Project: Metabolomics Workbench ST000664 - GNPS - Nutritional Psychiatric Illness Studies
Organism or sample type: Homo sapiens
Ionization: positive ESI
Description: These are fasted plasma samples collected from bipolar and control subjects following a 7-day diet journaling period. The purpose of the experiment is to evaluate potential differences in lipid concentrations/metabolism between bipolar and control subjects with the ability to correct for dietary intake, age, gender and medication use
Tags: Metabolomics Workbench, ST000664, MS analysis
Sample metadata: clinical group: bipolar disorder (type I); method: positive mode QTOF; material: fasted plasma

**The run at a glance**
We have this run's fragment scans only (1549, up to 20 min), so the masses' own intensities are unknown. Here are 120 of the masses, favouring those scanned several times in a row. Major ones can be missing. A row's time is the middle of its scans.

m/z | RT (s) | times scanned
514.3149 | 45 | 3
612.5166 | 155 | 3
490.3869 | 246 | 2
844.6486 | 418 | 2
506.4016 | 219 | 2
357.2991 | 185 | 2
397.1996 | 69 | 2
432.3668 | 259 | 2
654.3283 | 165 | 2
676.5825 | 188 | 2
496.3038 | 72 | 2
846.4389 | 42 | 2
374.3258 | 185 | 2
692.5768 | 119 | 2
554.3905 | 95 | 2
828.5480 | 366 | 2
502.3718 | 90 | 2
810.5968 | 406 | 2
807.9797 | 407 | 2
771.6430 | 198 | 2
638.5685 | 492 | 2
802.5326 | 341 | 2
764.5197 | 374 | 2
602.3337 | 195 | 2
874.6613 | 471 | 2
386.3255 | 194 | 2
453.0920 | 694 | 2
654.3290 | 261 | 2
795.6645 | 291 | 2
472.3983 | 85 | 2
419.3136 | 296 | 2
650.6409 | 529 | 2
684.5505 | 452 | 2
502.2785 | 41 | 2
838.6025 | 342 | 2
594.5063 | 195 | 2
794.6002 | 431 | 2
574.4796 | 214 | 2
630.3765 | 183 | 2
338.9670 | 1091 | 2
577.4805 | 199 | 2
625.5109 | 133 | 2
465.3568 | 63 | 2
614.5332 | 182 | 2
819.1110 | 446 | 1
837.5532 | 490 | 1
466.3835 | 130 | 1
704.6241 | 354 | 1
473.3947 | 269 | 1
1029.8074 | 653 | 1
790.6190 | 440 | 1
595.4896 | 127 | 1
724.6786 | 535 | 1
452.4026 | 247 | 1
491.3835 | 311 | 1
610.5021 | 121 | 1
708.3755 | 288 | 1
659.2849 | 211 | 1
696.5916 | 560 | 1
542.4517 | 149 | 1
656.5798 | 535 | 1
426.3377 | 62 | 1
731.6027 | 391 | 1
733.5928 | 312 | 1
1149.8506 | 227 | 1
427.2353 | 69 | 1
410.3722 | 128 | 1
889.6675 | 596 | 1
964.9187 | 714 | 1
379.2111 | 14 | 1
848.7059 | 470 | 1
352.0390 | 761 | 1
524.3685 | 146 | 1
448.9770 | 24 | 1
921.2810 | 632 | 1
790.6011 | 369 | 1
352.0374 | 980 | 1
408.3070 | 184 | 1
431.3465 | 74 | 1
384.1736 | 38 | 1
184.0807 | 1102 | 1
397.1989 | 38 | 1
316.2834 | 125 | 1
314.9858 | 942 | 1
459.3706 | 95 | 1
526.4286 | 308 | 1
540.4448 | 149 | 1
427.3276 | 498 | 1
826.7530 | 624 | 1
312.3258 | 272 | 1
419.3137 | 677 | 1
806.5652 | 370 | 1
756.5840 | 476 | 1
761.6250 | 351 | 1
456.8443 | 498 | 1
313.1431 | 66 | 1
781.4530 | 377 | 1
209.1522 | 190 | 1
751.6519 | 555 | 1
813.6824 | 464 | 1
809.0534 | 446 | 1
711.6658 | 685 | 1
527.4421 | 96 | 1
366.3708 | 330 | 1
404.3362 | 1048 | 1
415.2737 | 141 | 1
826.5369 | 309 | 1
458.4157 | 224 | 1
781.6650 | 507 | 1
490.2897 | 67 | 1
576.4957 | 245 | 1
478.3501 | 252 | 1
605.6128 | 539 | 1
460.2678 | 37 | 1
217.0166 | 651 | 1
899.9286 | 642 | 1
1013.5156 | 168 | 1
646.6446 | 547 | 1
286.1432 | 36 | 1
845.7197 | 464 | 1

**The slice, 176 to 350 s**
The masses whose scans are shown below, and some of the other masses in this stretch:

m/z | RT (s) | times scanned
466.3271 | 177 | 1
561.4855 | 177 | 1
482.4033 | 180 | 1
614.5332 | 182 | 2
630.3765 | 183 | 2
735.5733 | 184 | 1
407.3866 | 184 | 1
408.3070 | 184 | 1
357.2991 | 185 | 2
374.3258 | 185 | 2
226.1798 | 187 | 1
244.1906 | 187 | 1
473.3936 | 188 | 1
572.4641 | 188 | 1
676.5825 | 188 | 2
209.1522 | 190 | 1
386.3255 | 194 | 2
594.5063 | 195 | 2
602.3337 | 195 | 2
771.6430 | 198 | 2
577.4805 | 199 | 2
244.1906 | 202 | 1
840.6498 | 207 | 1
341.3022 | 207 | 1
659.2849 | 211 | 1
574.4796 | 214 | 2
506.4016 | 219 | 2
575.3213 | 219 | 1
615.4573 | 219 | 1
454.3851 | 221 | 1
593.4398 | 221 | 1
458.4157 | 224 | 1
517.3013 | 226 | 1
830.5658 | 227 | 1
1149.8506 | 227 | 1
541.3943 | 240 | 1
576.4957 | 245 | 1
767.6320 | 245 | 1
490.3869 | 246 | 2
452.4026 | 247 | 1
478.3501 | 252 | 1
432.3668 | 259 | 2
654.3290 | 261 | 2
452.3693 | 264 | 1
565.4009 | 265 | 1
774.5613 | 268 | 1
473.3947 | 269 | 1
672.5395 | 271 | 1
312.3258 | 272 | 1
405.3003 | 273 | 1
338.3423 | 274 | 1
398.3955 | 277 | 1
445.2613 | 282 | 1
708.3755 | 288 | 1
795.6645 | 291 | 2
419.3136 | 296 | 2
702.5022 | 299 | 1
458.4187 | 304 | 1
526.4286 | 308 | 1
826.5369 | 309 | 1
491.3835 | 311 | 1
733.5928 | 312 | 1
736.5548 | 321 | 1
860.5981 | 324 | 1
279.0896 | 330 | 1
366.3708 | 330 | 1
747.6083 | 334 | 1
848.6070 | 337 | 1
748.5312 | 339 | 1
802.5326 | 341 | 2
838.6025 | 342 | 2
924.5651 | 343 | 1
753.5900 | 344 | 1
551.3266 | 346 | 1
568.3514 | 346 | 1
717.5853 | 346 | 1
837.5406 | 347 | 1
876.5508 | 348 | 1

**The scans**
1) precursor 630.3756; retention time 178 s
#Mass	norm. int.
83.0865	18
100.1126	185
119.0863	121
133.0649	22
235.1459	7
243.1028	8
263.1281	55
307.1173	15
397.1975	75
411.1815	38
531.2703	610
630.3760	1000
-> Fragments with one fitting formula: 119.0863 C9H11+, 100.1126 C6H14N+. Formula candidates: C32H57NO9P+ 0.25. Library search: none.

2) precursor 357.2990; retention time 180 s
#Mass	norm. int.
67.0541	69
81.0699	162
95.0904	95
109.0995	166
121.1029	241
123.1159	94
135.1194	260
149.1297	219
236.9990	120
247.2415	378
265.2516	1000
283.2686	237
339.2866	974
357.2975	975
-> [M+H]+ of MG 18:1, C21H40O4; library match, given at the level the spectrum supports.
Peak formulas, by exact mass:
  67.0541 = C5H7+
  81.0699 = C6H9+
  123.1159 = C9H15+
  247.2415 = C18H31+
  265.2516 = C18H33O+ loss of C3H8O3
  357.2975 = C21H41O4+ precursor

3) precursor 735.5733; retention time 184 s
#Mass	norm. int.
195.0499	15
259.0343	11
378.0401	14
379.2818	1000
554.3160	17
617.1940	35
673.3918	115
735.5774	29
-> Appears at about the same time as scan 2, and together they fit one molecule, C21H40O4, as [M+H]+ there and [2M+Na]+ here. So this ion is probably C42H80NaO8+.

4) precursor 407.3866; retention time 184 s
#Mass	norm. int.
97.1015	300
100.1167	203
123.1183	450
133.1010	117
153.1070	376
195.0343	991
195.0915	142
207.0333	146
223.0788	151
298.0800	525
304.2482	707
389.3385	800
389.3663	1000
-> Fragments with one fitting formula: 133.1010 C10H13+, 97.1015 C7H13+. Formula: undetermined. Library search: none.

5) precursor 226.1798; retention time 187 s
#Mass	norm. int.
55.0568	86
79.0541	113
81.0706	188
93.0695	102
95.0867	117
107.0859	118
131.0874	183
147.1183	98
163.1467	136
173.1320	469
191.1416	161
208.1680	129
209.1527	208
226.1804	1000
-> Ion formula C13H24NO2+; adduct and structure open. (p = 1.00).
Peak formulas, by exact mass:
  79.0541 = C6H7+
  81.0706 = C6H9+
  93.0695 = C7H9+
  95.0867 = C7H11+
  107.0859 = C8H11+
  173.1320 = C13H17+ loss of 2 H2O + NH3
  191.1416 = C13H19O+ loss of H2O + NH3
  209.1527 = C13H21O2+ loss of NH3
  226.1804 = C13H24NO2+ precursor

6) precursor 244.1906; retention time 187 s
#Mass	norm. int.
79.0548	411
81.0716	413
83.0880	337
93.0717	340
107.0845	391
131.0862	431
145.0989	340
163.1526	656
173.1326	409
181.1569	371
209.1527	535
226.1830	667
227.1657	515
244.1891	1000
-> Ion formula C13H26NO3+; adduct and structure open.

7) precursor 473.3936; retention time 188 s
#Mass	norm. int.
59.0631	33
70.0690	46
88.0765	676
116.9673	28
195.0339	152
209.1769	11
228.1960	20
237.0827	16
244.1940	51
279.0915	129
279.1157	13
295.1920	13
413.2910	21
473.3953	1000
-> Fragments with one fitting formula: 88.0765 C4H10NO+. Formula candidates: C26H53N2O5+ 0.15. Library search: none.

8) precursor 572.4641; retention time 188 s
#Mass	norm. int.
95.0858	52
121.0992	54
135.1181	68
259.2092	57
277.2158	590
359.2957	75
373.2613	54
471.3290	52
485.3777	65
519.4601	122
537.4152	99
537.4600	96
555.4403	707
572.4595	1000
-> Losses from the precursor: NH3 to 555.4403. Fragments with one fitting formula: 135.1181 C10H15+, 95.0858 C7H11+. Formula candidates: C34H63NNaO4+ 0.12. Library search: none.

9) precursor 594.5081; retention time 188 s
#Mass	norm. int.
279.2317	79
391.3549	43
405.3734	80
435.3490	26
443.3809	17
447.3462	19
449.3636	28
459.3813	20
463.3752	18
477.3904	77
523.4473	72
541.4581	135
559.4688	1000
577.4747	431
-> Likely formula C36H64O5 ([M+NH4]+, ion C36H68NO5+). (p = 0.87).
Peak formulas, by exact mass:
  279.2317 = C18H31O2+
  391.3549 = C26H47O2+
  405.3734 = C27H49O2+
  477.3904 = C30H53O4+
  523.4473 = C36H59O2+
  541.4581 = C36H61O3+ loss of 2 H2O + NH3
  559.4688 = C36H63O4+ loss of H2O + NH3

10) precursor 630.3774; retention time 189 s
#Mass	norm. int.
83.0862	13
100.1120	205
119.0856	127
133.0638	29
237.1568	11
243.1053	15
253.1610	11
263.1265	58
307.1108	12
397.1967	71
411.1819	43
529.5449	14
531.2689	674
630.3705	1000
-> Fragments with one fitting formula: 119.0856 C9H11+, 100.1120 C6H14N+. Formula: undetermined. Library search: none.

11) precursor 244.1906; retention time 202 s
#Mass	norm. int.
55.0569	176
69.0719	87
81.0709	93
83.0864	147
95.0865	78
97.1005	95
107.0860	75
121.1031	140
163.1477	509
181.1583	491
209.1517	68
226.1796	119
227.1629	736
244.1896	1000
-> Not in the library, but it fragments like Brassylic acid (O=C(O)CCCCCCCCCCCC(=O)O) offset by -0.9840 = +HN -O. Likely C13H25NO3, observed as [M+H]+. Treat the relationship as a lead only.
Peak formulas, by exact mass:
  81.0709 = C6H9+
  83.0864 = C6H11+
  95.0865 = C7H11+
  97.1005 = C7H13+
  107.0860 = C8H11+
  163.1477 = C12H19+
  181.1583 = C12H21O+ loss of CH5NO2
  226.1796 = C13H24NO2+ loss of H2O
  227.1629 = C13H23O3+ loss of NH3
  244.1896 = C13H26NO3+ precursor

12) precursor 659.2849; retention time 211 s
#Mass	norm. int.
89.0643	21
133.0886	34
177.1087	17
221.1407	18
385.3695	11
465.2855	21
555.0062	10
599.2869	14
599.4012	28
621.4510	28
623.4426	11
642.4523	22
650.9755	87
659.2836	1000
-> Best ion formula, uncertain: C33H50NaO8P2+. This ion alone may not settle the call.

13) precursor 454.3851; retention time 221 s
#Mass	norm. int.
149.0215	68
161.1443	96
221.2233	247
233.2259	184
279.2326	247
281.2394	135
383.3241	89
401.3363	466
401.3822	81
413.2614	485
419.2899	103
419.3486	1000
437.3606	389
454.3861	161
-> Losses from the precursor: NH3 to 437.3606, H2O + NH3 to 419.3486. Formula: undetermined. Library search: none.

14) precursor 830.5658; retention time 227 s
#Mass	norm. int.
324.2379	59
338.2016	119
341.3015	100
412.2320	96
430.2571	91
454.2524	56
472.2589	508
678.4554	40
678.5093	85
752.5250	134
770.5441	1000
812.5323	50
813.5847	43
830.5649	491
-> Losses from the precursor: C2H4O2 to 770.5441, C6H6 to 752.5250. Formula: undetermined. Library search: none.

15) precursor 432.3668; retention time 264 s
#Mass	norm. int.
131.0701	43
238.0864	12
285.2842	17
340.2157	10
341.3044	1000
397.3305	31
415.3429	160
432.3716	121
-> Likely formula C24H46O5 ([M+NH4]+, ion C24H50NO5+). (p = 0.99).
Peak formulas, by exact mass:
  131.0701 = C6H11O3+
  341.3044 = C21H41O3+ loss of C3H9NO2
  415.3429 = C24H47O5+ loss of NH3
  432.3716 = C24H50NO5+ precursor

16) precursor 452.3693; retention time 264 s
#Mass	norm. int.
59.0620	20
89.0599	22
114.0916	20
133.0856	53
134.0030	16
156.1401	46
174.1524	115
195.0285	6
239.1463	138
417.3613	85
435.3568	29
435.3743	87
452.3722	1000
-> Ion formula C25H51NNaO4+; adduct and structure open. This ion alone may not settle the call.

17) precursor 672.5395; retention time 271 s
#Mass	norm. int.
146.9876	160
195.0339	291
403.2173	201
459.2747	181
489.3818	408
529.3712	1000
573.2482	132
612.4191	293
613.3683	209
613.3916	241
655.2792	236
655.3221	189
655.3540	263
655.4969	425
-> Formula candidates: C38H74NO8+ 0.36. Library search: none.

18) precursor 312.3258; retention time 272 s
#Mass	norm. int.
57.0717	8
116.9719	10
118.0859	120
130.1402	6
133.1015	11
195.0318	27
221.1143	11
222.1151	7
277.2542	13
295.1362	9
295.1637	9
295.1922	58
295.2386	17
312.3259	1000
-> Formula: undetermined. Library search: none.

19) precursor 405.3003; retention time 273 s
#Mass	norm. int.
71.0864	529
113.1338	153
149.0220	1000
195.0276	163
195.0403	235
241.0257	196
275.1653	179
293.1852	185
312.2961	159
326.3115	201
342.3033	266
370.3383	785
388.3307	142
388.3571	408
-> Fragments with one fitting formula: 113.1338 C8H17+, 71.0864 C5H11+. Formula: undetermined. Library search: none.

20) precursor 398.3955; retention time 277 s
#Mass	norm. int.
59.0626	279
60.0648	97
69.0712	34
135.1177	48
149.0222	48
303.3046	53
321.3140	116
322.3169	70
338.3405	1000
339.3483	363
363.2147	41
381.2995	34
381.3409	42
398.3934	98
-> Formula candidates: C25H52NO2+ 0.44. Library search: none.

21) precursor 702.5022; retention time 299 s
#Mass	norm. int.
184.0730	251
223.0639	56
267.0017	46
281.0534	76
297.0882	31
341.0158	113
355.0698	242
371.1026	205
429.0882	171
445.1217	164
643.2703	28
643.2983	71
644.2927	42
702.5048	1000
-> Lipid: PC 30:2 (C38H72NO8P, [M+H]+).
Peak formulas, by exact mass:
  184.0730 = C5H15NO4P+
  223.0639 = C14H9NO2+•
  297.0882 = C14H18O5P+
  702.5048 = C38H73NO8P+ precursor

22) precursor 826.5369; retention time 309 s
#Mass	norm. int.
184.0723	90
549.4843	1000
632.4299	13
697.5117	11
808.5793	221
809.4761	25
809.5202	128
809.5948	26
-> PI 32:1, C41H77O13P, [M+NH4]+; phosphatidylinositol by its class-specific fragments.
Peak formulas, by exact mass:
  549.4843 = C35H65O4+
  809.5202 = C41H78O13P+ loss of NH3

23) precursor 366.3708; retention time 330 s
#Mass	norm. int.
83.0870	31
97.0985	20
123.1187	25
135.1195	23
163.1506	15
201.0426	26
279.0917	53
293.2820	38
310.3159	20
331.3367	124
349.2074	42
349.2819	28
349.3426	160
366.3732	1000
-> Best ion formula, uncertain: C24H48NO+.

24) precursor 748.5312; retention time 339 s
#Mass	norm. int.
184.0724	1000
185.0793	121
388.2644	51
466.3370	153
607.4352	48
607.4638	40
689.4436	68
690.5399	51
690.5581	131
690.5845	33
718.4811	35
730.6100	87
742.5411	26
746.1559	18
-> Best ion formula, uncertain: C43H75NO7P+.
Peak formulas, by exact mass:
  184.0724 = C5H15NO4P+

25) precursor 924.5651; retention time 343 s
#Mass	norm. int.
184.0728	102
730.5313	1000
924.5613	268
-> Best ion formula, uncertain: C51H84NNaO10P+. This ion alone may not settle the call. (p = 0.58)

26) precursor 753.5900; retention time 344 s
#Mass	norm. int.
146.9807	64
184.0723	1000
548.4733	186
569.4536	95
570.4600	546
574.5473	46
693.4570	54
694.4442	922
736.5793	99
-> Likely formula C43H81N2O6P ([M+H]+, ion C43H82N2O6P+).

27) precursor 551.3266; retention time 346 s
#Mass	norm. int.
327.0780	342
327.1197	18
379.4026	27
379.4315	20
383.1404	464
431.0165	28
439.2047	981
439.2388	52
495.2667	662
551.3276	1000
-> Tentatively bis(2,4-ditert-butylphenyl) phenyl phosphate, CC(C)(C)c1ccc(OP(=O)(Oc2ccccc2)Oc2ccc(C(C)(C)C)cc2C(C)(C)C)c(C(C)(C)C)c1 (C34H47O4P, [M+H]+). (p = 0.55).
Peak formulas, by exact mass:
  327.0780 = C18H16O4P+
  383.1404 = C22H24O4P+
  439.2047 = C26H32O4P+
  439.2388 = C27H36O3P+
  495.2667 = C30H40O4P+ loss of C4H8
  551.3276 = C34H48O4P+ precursor
Candidates for C34H47O4P [M+H]+, with the chance of each:
  55% bis(2,4-ditert-butylphenyl) phenyl phosphate, CC(C)(C)c1ccc(OP(=O)(Oc2ccccc2)Oc2ccc(C(C)(C)C)cc2C(C)(C)C)c(C(C)(C)C)c1
  45% other

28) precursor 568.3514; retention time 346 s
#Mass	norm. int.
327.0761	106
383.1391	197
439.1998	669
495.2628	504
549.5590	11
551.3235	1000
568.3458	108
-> Appears at about the same time as scan 27, and the two masses fit one molecule, C34H47O4P, as [M+H]+ there and [M+NH4]+ here. That would make the ion C34H51NO4P+.

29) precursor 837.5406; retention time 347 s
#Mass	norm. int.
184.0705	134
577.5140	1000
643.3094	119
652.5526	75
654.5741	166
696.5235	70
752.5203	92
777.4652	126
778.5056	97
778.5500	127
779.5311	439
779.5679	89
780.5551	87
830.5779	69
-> Best ion formula, uncertain: C43H82O13P+. A better scan would help confirm this. (p = 0.89)

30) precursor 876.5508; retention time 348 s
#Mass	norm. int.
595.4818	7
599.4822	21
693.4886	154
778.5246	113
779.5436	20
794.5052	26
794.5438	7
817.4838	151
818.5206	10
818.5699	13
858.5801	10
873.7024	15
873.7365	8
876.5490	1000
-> Likely formula C50H80NO8P ([M+Na]+, ion C50H80NNaO8P+). (p = 0.84). Likely class: Glycerophospholipids.
Peak formulas, by exact mass:
  794.5052 = C45H74NNaO7P+ loss of C5H6O
  817.4838 = C47H71NaO8P+ loss of C3H9N
  876.5490 = C50H80NNaO8P+ precursor

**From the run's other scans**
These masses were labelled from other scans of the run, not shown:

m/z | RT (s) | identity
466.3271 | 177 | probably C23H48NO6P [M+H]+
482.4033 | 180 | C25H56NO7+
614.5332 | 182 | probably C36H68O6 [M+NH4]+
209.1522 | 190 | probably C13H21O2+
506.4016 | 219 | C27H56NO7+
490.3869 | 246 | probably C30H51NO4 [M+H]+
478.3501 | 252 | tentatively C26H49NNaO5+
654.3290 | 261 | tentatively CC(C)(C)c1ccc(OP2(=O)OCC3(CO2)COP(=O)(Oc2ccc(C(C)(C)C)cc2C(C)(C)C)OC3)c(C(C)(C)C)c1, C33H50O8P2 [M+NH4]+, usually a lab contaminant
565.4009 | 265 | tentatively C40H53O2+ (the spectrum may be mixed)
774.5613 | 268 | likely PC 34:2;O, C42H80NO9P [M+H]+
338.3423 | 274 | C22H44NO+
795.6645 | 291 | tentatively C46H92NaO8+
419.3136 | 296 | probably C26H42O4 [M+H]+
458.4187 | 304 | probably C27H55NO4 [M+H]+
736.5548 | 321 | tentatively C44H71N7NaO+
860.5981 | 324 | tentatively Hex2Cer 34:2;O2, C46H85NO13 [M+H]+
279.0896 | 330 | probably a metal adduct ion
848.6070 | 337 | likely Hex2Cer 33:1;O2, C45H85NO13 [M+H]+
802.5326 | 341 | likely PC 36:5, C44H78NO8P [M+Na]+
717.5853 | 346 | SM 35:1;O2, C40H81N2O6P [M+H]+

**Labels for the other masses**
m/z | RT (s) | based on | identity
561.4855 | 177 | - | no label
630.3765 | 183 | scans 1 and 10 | no label
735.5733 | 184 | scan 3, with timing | probably [2M+Na]+ of the molecule that gives 357.2991 (putatively MG 18:1)
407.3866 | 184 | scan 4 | no label
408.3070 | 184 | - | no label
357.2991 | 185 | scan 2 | putatively MG 18:1, C21H40O4 [M+H]+
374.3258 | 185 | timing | probably [M+NH4]+ of the molecule that gives 357.2991 (putatively MG 18:1)
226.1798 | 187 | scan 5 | C13H24NO2+
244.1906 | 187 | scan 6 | probably C13H26NO3+
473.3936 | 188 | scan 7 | no label
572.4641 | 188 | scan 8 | no label
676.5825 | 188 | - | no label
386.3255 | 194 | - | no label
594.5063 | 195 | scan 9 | probably C36H64O5 [M+NH4]+
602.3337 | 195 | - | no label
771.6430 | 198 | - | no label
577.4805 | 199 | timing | probably [M+H]+ of the molecule that gives 594.5063 (C36H64O5)
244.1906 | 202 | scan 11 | probably C13H25NO3 [M+H]+
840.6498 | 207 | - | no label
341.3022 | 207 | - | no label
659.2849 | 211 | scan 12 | tentatively C33H50NaO8P2+
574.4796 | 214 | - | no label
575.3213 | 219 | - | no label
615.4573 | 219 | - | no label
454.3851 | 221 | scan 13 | no label
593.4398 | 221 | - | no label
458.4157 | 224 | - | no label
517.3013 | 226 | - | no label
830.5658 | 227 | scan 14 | no label
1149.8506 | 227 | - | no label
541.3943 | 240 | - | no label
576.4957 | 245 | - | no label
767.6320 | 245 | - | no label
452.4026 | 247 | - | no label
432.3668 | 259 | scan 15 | probably C24H46O5 [M+NH4]+
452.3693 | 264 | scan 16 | probably C25H51NNaO4+
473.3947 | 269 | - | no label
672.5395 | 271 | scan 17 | no label
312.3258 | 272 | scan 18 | no label
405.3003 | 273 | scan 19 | no label
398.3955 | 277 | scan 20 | no label
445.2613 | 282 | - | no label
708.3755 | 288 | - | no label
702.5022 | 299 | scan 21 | PC 30:2, C38H72NO8P [M+H]+
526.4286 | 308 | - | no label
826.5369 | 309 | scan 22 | PI 32:1, C41H77O13P [M+NH4]+
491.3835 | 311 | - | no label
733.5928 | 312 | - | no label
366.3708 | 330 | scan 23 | tentatively C24H48NO+
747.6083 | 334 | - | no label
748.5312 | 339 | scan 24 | tentatively C43H75NO7P+
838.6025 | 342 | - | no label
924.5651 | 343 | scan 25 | tentatively C51H84NNaO10P+
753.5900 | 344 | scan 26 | probably C43H81N2O6P [M+H]+
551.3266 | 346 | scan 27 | tentatively bis(2,4-ditert-butylphenyl) phenyl phosphate, C34H47O4P [M+H]+, usually a lab contaminant
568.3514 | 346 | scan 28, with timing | probably [M+NH4]+ of the molecule that gives 551.3266 (tentatively bis(2,4-ditert-butylphenyl) phenyl phosphate), usually a lab contaminant
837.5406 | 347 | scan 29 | tentatively C43H82O13P+
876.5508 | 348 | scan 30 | probably C50H80NO8P [M+Na]+

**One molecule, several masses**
- At 185 s, 3 masses probably come from one molecule, putatively MG 18:1 (C21H40O4): 357.2991 [M+H]+, 374.3258 [M+NH4]+ and 735.5733 [2M+Na]+.
- At 195 s, 2 masses probably come from one molecule, C36H64O5: 594.5063 [M+NH4]+ and 577.4805 [M+H]+.
- At 346 s, 2 masses probably come from one molecule, tentatively bis(2,4-ditert-butylphenyl) phenyl phosphate (C34H47O4P), usually a lab contaminant: 551.3266 [M+H]+ and 568.3514 [M+NH4]+.